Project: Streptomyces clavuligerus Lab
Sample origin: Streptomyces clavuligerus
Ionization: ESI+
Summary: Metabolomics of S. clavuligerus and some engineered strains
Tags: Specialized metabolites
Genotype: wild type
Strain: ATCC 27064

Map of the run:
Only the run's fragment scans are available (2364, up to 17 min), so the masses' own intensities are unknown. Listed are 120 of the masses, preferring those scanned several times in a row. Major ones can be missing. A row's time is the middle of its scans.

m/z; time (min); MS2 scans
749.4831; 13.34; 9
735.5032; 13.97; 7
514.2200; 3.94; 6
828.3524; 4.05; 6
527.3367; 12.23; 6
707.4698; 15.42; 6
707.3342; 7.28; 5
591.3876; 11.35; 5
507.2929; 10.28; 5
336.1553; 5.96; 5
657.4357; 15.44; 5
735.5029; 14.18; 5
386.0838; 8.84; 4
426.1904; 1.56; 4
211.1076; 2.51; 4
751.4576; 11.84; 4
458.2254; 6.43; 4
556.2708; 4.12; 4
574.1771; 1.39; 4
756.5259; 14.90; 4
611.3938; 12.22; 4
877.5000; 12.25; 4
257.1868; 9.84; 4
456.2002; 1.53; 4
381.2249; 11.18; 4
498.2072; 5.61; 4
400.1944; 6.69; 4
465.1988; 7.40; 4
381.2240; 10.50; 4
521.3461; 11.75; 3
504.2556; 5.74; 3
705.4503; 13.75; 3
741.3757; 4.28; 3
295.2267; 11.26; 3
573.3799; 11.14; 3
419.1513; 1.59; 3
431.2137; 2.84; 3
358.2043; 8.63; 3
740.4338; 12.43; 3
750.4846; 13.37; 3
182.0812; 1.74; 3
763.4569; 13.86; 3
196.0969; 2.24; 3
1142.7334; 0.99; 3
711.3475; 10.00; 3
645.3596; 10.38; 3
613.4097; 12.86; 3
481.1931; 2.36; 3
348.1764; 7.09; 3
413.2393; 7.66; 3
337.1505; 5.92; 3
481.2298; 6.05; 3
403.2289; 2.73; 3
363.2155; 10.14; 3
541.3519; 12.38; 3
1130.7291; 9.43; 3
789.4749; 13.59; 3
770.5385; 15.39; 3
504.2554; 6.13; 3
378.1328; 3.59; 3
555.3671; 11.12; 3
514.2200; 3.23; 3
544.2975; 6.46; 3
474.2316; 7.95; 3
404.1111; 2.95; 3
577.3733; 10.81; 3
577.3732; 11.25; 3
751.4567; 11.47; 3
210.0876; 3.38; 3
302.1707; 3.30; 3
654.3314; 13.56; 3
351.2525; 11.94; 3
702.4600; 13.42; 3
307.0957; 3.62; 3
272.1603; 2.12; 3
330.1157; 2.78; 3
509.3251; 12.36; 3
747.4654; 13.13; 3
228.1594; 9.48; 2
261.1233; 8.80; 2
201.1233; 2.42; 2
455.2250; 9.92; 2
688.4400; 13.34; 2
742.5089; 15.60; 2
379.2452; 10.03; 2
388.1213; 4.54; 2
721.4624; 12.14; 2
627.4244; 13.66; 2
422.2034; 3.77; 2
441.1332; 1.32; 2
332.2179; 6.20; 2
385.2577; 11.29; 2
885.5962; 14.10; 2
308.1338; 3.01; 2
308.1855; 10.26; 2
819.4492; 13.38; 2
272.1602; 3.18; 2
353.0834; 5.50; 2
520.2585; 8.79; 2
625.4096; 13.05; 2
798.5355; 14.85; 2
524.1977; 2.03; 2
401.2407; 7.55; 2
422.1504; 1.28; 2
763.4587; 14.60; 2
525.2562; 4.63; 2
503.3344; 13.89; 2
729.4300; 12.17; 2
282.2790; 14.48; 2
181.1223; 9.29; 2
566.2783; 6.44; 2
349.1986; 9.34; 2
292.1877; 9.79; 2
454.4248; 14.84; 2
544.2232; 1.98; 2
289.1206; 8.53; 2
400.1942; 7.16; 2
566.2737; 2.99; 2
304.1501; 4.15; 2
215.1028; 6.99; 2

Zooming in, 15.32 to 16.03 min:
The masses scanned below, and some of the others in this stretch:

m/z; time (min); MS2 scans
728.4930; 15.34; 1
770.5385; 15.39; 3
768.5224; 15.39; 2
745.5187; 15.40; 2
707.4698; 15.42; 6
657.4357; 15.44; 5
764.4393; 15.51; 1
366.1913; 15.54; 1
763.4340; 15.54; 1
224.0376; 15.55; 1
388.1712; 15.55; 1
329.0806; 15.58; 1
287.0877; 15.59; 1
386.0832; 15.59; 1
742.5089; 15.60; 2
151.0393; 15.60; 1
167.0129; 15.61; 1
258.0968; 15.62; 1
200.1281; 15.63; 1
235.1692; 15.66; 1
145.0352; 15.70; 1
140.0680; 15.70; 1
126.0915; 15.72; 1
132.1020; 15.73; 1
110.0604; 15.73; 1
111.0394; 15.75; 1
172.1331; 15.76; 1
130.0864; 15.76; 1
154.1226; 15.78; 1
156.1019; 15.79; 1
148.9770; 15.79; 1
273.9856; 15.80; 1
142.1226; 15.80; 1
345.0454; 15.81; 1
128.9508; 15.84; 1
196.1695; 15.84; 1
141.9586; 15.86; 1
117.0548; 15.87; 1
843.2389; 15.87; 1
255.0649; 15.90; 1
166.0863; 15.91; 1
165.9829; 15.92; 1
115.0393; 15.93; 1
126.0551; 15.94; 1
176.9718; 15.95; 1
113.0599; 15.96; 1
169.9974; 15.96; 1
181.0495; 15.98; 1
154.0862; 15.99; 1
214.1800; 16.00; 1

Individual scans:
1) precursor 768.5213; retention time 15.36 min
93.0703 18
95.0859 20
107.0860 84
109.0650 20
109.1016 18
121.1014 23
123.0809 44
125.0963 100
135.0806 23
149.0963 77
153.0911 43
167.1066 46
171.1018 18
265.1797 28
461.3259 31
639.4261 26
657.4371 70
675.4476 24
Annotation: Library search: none. Formula: undetermined. Low-mass fragments fit 171.1018 C9H15O3+, 153.0911 C9H13O2+, 149.0963 C10H13O+, 135.0806 C9H11O+, 125.0963 C8H13O+, 123.0809 C8H11O+, 121.1014 C9H13+, 109.1016 C8H13+, 109.0650 C7H9O+, 107.0860 C8H11+, 95.0859 C7H11+, 93.0703 C7H9+.

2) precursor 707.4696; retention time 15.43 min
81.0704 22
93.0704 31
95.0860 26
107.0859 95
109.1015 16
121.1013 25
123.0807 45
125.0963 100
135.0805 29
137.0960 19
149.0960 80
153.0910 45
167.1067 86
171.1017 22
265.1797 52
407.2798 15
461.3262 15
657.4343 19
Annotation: The ion is C40H67O10+. (p = 0.93).
Peaks:
  461.3262 = C28H45O5+
  407.2798 = C24H39O5+
  265.1797 = C16H25O3+
  171.1017 = C9H15O3+
  167.1067 = C10H15O2+
  153.0910 = C9H13O2+
  149.0960 = C10H13O+
  137.0960 = C9H13O+
  135.0805 = C9H11O+
  125.0963 = C8H13O+
  123.0807 = C8H11O+
  121.1013 = C9H13+
  109.1015 = C8H13+
  107.0859 = C8H11+
  95.0860 = C7H11+
  93.0704 = C7H9+
  81.0704 = C6H9+

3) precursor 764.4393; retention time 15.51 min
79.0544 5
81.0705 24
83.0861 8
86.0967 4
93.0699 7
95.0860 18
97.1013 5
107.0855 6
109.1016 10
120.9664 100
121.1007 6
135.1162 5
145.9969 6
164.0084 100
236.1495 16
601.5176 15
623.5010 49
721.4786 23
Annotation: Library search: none. Formula: undetermined. Low-mass fragments fit 109.1016 C8H13+, 107.0855 C8H11+, 95.0860 C7H11+, 93.0699 C7H9+, 79.0544 C6H7+.

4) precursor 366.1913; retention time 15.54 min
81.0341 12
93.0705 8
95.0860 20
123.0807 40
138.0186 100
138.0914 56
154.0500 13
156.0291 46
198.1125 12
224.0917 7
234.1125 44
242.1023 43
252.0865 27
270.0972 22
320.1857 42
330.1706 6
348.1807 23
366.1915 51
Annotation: [M+H]+ of C19H27NO6; a weak lead is Harzianic acid, CCCC=CC=CC(O)=C1C(=O)C(CC(O)(C(=O)O)C(C)C)N(C)C1=O or something close to it. (p = 0.51).
Candidates for C19H27NO6 [M+H]+, with the chance of each:
  0.41 Harzianic acid, CCCC=CC=CC(O)=C1C(=O)C(CC(O)(C(=O)O)C(C)C)N(C)C1=O
  0.59 none of these
Peaks:
  366.1915 = C19H28NO6+ precursor
  348.1807 = C19H26NO5+ loss of H2O
  330.1706 = C19H24NO4+ loss of 2 H2O
  320.1857 = C18H26NO4+ loss of CH2O2
  270.0972 = C12H16NO6+ loss of C7H12
  252.0865 = C12H14NO5+ loss of C7H14O
  242.1023 = C11H16NO5+ loss of C8H12O
  234.1125 = C13H16NO3+ loss of C6H12O3
  224.0917 = C11H14NO4+ loss of C8H14O2
  198.1125 = C10H16NO3+ loss of C9H12O3
  156.0291 = C6H6NO4+
  154.0500 = C7H8NO3+
  138.0914 = C8H12NO+
  138.0186 = C6H4NO3+
  123.0807 = C8H11O+
  95.0860 = C7H11+
  93.0705 = C7H9+
  81.0341 = C5H5O+

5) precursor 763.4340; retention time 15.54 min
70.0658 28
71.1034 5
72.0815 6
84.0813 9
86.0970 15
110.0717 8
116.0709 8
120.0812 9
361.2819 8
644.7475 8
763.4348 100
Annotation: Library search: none. Formula: undetermined. Low-mass fragments fit 120.0812 C8H10N+, 116.0709 C5H10NO2+, 110.0717 C5H8N3+, 84.0813 C5H10N+.

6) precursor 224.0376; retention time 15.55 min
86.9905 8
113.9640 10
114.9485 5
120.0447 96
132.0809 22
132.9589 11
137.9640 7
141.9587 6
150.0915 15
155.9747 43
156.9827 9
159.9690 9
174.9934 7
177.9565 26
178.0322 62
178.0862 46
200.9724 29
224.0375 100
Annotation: [M+H]+ of C10H9NO3S; best candidate, uncertain: Dihydroaeruginoic acid, O=C(O)C1CSC(c2ccccc2O)=N1. (p = 0.65). Class: Carboxylic acids and derivatives.
Candidates for C10H9NO3S [M+H]+, with the chance of each:
  0.65 Dihydroaeruginoic acid, O=C(O)C1CSC(c2ccccc2O)=N1
  0.04 O=C(O)C1CN=C(c2ccc(O)cc2)S1
  0.03 O=C(O)C1CN=C(c2ccccc2O)S1
  0.28 none of these
Peaks:
  224.0375 = C10H10NO3S+ precursor
  178.0322 = C9H8NOS+ loss of CH2O2
  141.9587 = C4NO3S+ loss of C6H10
  132.0809 = C9H10N+ loss of CO3S
  120.0447 = C7H6NO+ loss of C3H4O2S
  113.9640 = C3NO2S+ loss of C7H10O
  86.9905 = C3H3OS+ loss of C7H7NO2

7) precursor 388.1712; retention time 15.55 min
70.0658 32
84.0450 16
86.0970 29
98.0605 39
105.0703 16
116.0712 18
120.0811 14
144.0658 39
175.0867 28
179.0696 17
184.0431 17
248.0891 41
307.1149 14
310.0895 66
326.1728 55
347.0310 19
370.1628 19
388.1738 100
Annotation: Ion formula probably C19H27NNaO6+. (p = 0.67).
Candidates for C19H27NO6 [M+Na]+, with the chance of each:
  0.24 Harzianic acid, CCCC=CC=CC(O)=C1C(=O)C(CC(O)(C(=O)O)C(C)C)N(C)C1=O
  0.04 CCCC=CC=CC(O)=C1C(=O)NC(CC(O)(C(=O)O)C(C)CC)C1=O (in silico)
  0.72 none of these
Peaks:
  388.1738 = C19H27NNaO6+ precursor
  370.1628 = C19H25NNaO5+ loss of H2O
  326.1728 = C18H25NNaO3+ loss of CH2O3
  307.1149 = C14H20NaO6+ loss of C5H7N
  248.0891 = C11H15NNaO4+ loss of C8H12O2
  179.0696 = C10H11O3+
  144.0658 = C6H10NO3+
  120.0811 = C8H10N+
  116.0712 = C5H10NO2+
  105.0703 = C8H9+
  98.0605 = C5H8NO+
  86.0970 = C5H12N+
  84.0450 = C4H6NO+
  70.0658 = C4H8N+

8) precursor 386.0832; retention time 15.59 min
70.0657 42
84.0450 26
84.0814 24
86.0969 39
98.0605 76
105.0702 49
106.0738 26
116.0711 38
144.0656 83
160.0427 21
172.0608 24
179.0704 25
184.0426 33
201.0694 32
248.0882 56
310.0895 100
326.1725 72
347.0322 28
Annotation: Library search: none. Formula: undetermined. Low-mass fragments fit 172.0608 C7H10NO4+, 144.0656 C6H10NO3+, 116.0711 C5H10NO2+, 105.0702 C8H9+, 98.0605 C5H8NO+, 86.0969 C5H12N+, 70.0657 C4H8N+.

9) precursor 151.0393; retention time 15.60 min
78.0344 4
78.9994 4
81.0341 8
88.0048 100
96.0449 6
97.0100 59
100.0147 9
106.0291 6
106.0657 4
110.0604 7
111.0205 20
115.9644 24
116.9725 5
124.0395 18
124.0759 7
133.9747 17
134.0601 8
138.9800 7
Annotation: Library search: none. Formula: undetermined.

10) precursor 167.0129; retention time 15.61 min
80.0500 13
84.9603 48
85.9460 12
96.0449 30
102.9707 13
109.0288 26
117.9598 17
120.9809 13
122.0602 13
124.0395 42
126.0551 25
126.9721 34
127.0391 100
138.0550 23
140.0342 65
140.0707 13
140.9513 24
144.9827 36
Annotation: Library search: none. Formula: undetermined.

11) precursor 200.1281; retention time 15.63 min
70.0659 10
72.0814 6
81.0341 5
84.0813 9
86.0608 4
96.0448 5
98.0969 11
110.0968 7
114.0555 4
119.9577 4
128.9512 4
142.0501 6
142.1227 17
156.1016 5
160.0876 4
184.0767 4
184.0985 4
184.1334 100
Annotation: The ion is C10H18NO3+.

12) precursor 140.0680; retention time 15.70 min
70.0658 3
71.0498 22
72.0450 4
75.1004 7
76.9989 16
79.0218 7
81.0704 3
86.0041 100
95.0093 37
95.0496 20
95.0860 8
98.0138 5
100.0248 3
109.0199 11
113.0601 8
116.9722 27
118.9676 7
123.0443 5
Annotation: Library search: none. Formula: undetermined. Neutral losses: C2H7N to 95.0093.

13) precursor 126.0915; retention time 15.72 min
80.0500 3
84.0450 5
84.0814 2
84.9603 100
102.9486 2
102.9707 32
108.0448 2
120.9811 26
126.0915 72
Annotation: The ion is C7H12NO+. May be an in-source fragment. Some main peaks are unassigned, so the spectrum may be mixed.

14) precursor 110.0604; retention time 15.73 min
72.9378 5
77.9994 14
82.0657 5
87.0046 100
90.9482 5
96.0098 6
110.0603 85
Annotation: Ion formula probably C6H8NO+. Some main peaks are unassigned, so the spectrum may be mixed.

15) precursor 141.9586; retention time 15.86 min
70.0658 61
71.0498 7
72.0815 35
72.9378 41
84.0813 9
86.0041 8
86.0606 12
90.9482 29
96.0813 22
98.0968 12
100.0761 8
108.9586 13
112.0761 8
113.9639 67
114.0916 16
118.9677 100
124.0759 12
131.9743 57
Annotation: Probably not a sample metabolite as such: chromium adduct ion, CrC2H4NO3+. (p = 0.67)

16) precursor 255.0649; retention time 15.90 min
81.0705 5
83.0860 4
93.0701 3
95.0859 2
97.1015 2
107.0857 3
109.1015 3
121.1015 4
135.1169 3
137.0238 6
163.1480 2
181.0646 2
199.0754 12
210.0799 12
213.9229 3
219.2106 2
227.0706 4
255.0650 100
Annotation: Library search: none. Formula: undetermined. Neutral losses: CO to 227.0706, C2H2O3 to 181.0646. Low-mass fragments fit 97.1015 C7H13+, 95.0859 C7H11+, 93.0701 C7H9+, 83.0860 C6H11+.

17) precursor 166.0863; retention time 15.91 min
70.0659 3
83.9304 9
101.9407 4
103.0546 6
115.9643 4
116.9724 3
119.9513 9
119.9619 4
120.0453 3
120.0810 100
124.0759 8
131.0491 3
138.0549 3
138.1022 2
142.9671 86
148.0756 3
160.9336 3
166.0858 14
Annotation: Likely Phenylalanine, NC(Cc1ccccc1)C(=O)O (C9H11NO2, [M+H]+). (p = 0.83). Class: Carboxylic acids and derivatives. A better scan would help confirm this.
Candidates for C9H11NO2 [M+H]+, with the chance of each:
  0.83 Phenylalanine, NC(Cc1ccccc1)C(=O)O
  0.17 none of these
Peaks:
  166.0858 = C9H12NO2+ precursor
  124.0759 = C7H10NO+ loss of C2H2O
  120.0810 = C8H10N+ phenylalanine immonium
  103.0546 = C8H7+ loss of CH5NO2

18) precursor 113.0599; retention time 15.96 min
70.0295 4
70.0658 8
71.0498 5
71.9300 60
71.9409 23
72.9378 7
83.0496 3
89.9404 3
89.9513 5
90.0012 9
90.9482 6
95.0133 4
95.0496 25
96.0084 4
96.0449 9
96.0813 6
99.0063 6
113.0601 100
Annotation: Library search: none. Formula: undetermined. Neutral losses: H2O to 95.0496. Low-mass fragments fit 95.0496 C6H7O+.

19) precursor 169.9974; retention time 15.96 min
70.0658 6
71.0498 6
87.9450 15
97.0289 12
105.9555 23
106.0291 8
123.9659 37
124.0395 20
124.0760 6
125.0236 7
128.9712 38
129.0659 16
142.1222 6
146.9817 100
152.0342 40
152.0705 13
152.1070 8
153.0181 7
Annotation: Probably not a sample metabolite as such: calcium adduct ion, CaC2H7N2O3Na+. (p = 0.52)

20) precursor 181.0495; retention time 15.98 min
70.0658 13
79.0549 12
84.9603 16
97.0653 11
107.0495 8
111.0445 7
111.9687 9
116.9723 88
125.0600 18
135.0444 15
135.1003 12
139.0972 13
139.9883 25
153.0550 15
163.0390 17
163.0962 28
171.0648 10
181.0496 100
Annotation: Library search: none. Formula: undetermined. Neutral losses: H2O to 163.0390, CO to 153.0550, CH2O2 to 135.0444. Low-mass fragments fit 153.0550 C8H9O3+, 125.0600 C7H9O2+, 111.0445 C6H7O2+, 107.0495 C7H7O+, 97.0653 C6H9O+.

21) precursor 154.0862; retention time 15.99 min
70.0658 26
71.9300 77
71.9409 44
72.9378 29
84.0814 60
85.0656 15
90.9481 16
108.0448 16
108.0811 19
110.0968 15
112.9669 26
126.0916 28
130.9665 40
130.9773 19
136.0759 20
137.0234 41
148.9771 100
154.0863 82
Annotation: Ion formula probably C8H12NO2+.

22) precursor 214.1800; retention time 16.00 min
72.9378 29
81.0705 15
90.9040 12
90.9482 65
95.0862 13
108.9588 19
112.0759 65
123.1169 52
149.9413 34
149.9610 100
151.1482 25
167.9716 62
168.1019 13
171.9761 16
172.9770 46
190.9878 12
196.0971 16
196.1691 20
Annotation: C12H24NO2+; most likely C12H23NO2 as [M+H]+. No structure assigned. Some main peaks are unassigned, so the spectrum may be mixed.

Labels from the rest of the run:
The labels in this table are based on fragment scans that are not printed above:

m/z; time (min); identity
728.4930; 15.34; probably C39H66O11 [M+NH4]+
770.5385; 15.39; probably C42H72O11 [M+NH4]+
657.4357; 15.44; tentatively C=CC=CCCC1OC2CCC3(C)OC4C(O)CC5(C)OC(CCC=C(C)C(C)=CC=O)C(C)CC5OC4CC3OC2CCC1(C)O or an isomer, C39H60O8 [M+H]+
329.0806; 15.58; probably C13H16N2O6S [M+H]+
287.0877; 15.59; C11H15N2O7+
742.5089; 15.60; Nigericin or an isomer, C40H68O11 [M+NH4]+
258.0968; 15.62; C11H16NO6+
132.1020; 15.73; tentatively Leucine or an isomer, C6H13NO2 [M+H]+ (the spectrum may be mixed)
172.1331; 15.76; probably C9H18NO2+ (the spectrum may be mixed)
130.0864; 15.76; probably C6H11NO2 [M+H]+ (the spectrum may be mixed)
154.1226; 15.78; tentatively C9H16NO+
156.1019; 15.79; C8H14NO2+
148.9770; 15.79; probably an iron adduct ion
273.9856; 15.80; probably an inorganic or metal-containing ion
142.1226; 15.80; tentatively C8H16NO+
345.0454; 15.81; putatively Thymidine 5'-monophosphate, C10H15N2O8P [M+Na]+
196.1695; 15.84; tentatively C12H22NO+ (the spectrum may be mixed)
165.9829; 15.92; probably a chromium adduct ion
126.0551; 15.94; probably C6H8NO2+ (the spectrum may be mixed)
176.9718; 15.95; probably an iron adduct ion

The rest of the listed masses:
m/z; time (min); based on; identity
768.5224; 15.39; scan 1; no label
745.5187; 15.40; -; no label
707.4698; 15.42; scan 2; C40H67O10+
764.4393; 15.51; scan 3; no label
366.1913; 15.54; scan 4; tentatively Harzianic acid or an isomer, C19H27NO6 [M+H]+
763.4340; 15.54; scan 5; no label
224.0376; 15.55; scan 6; tentatively Dihydroaeruginoic acid, C10H9NO3S [M+H]+
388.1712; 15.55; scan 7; tentatively C19H27NNaO6+
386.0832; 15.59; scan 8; no label
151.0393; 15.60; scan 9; no label
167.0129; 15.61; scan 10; no label
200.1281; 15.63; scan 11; probably C10H18NO3+
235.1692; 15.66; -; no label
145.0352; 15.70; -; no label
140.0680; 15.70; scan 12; no label
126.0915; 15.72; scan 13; probably C7H12NO+ (the spectrum may be mixed)
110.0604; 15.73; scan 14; tentatively C6H8NO+ (the spectrum may be mixed)
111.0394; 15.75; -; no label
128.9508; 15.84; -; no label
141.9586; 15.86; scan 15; probably a chromium adduct ion
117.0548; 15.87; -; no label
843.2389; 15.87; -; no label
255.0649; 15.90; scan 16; no label
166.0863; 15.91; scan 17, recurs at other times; likely Phenylalanine, C9H11NO2 [M+H]+ (perhaps background, or a peak's tail)
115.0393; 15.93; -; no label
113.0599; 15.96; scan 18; no label
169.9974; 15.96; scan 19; probably a calcium adduct ion
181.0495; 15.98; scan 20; no label
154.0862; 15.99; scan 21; tentatively C8H12NO2+
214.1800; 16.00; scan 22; probably C12H23NO2 [M+H]+ (the spectrum may be mixed)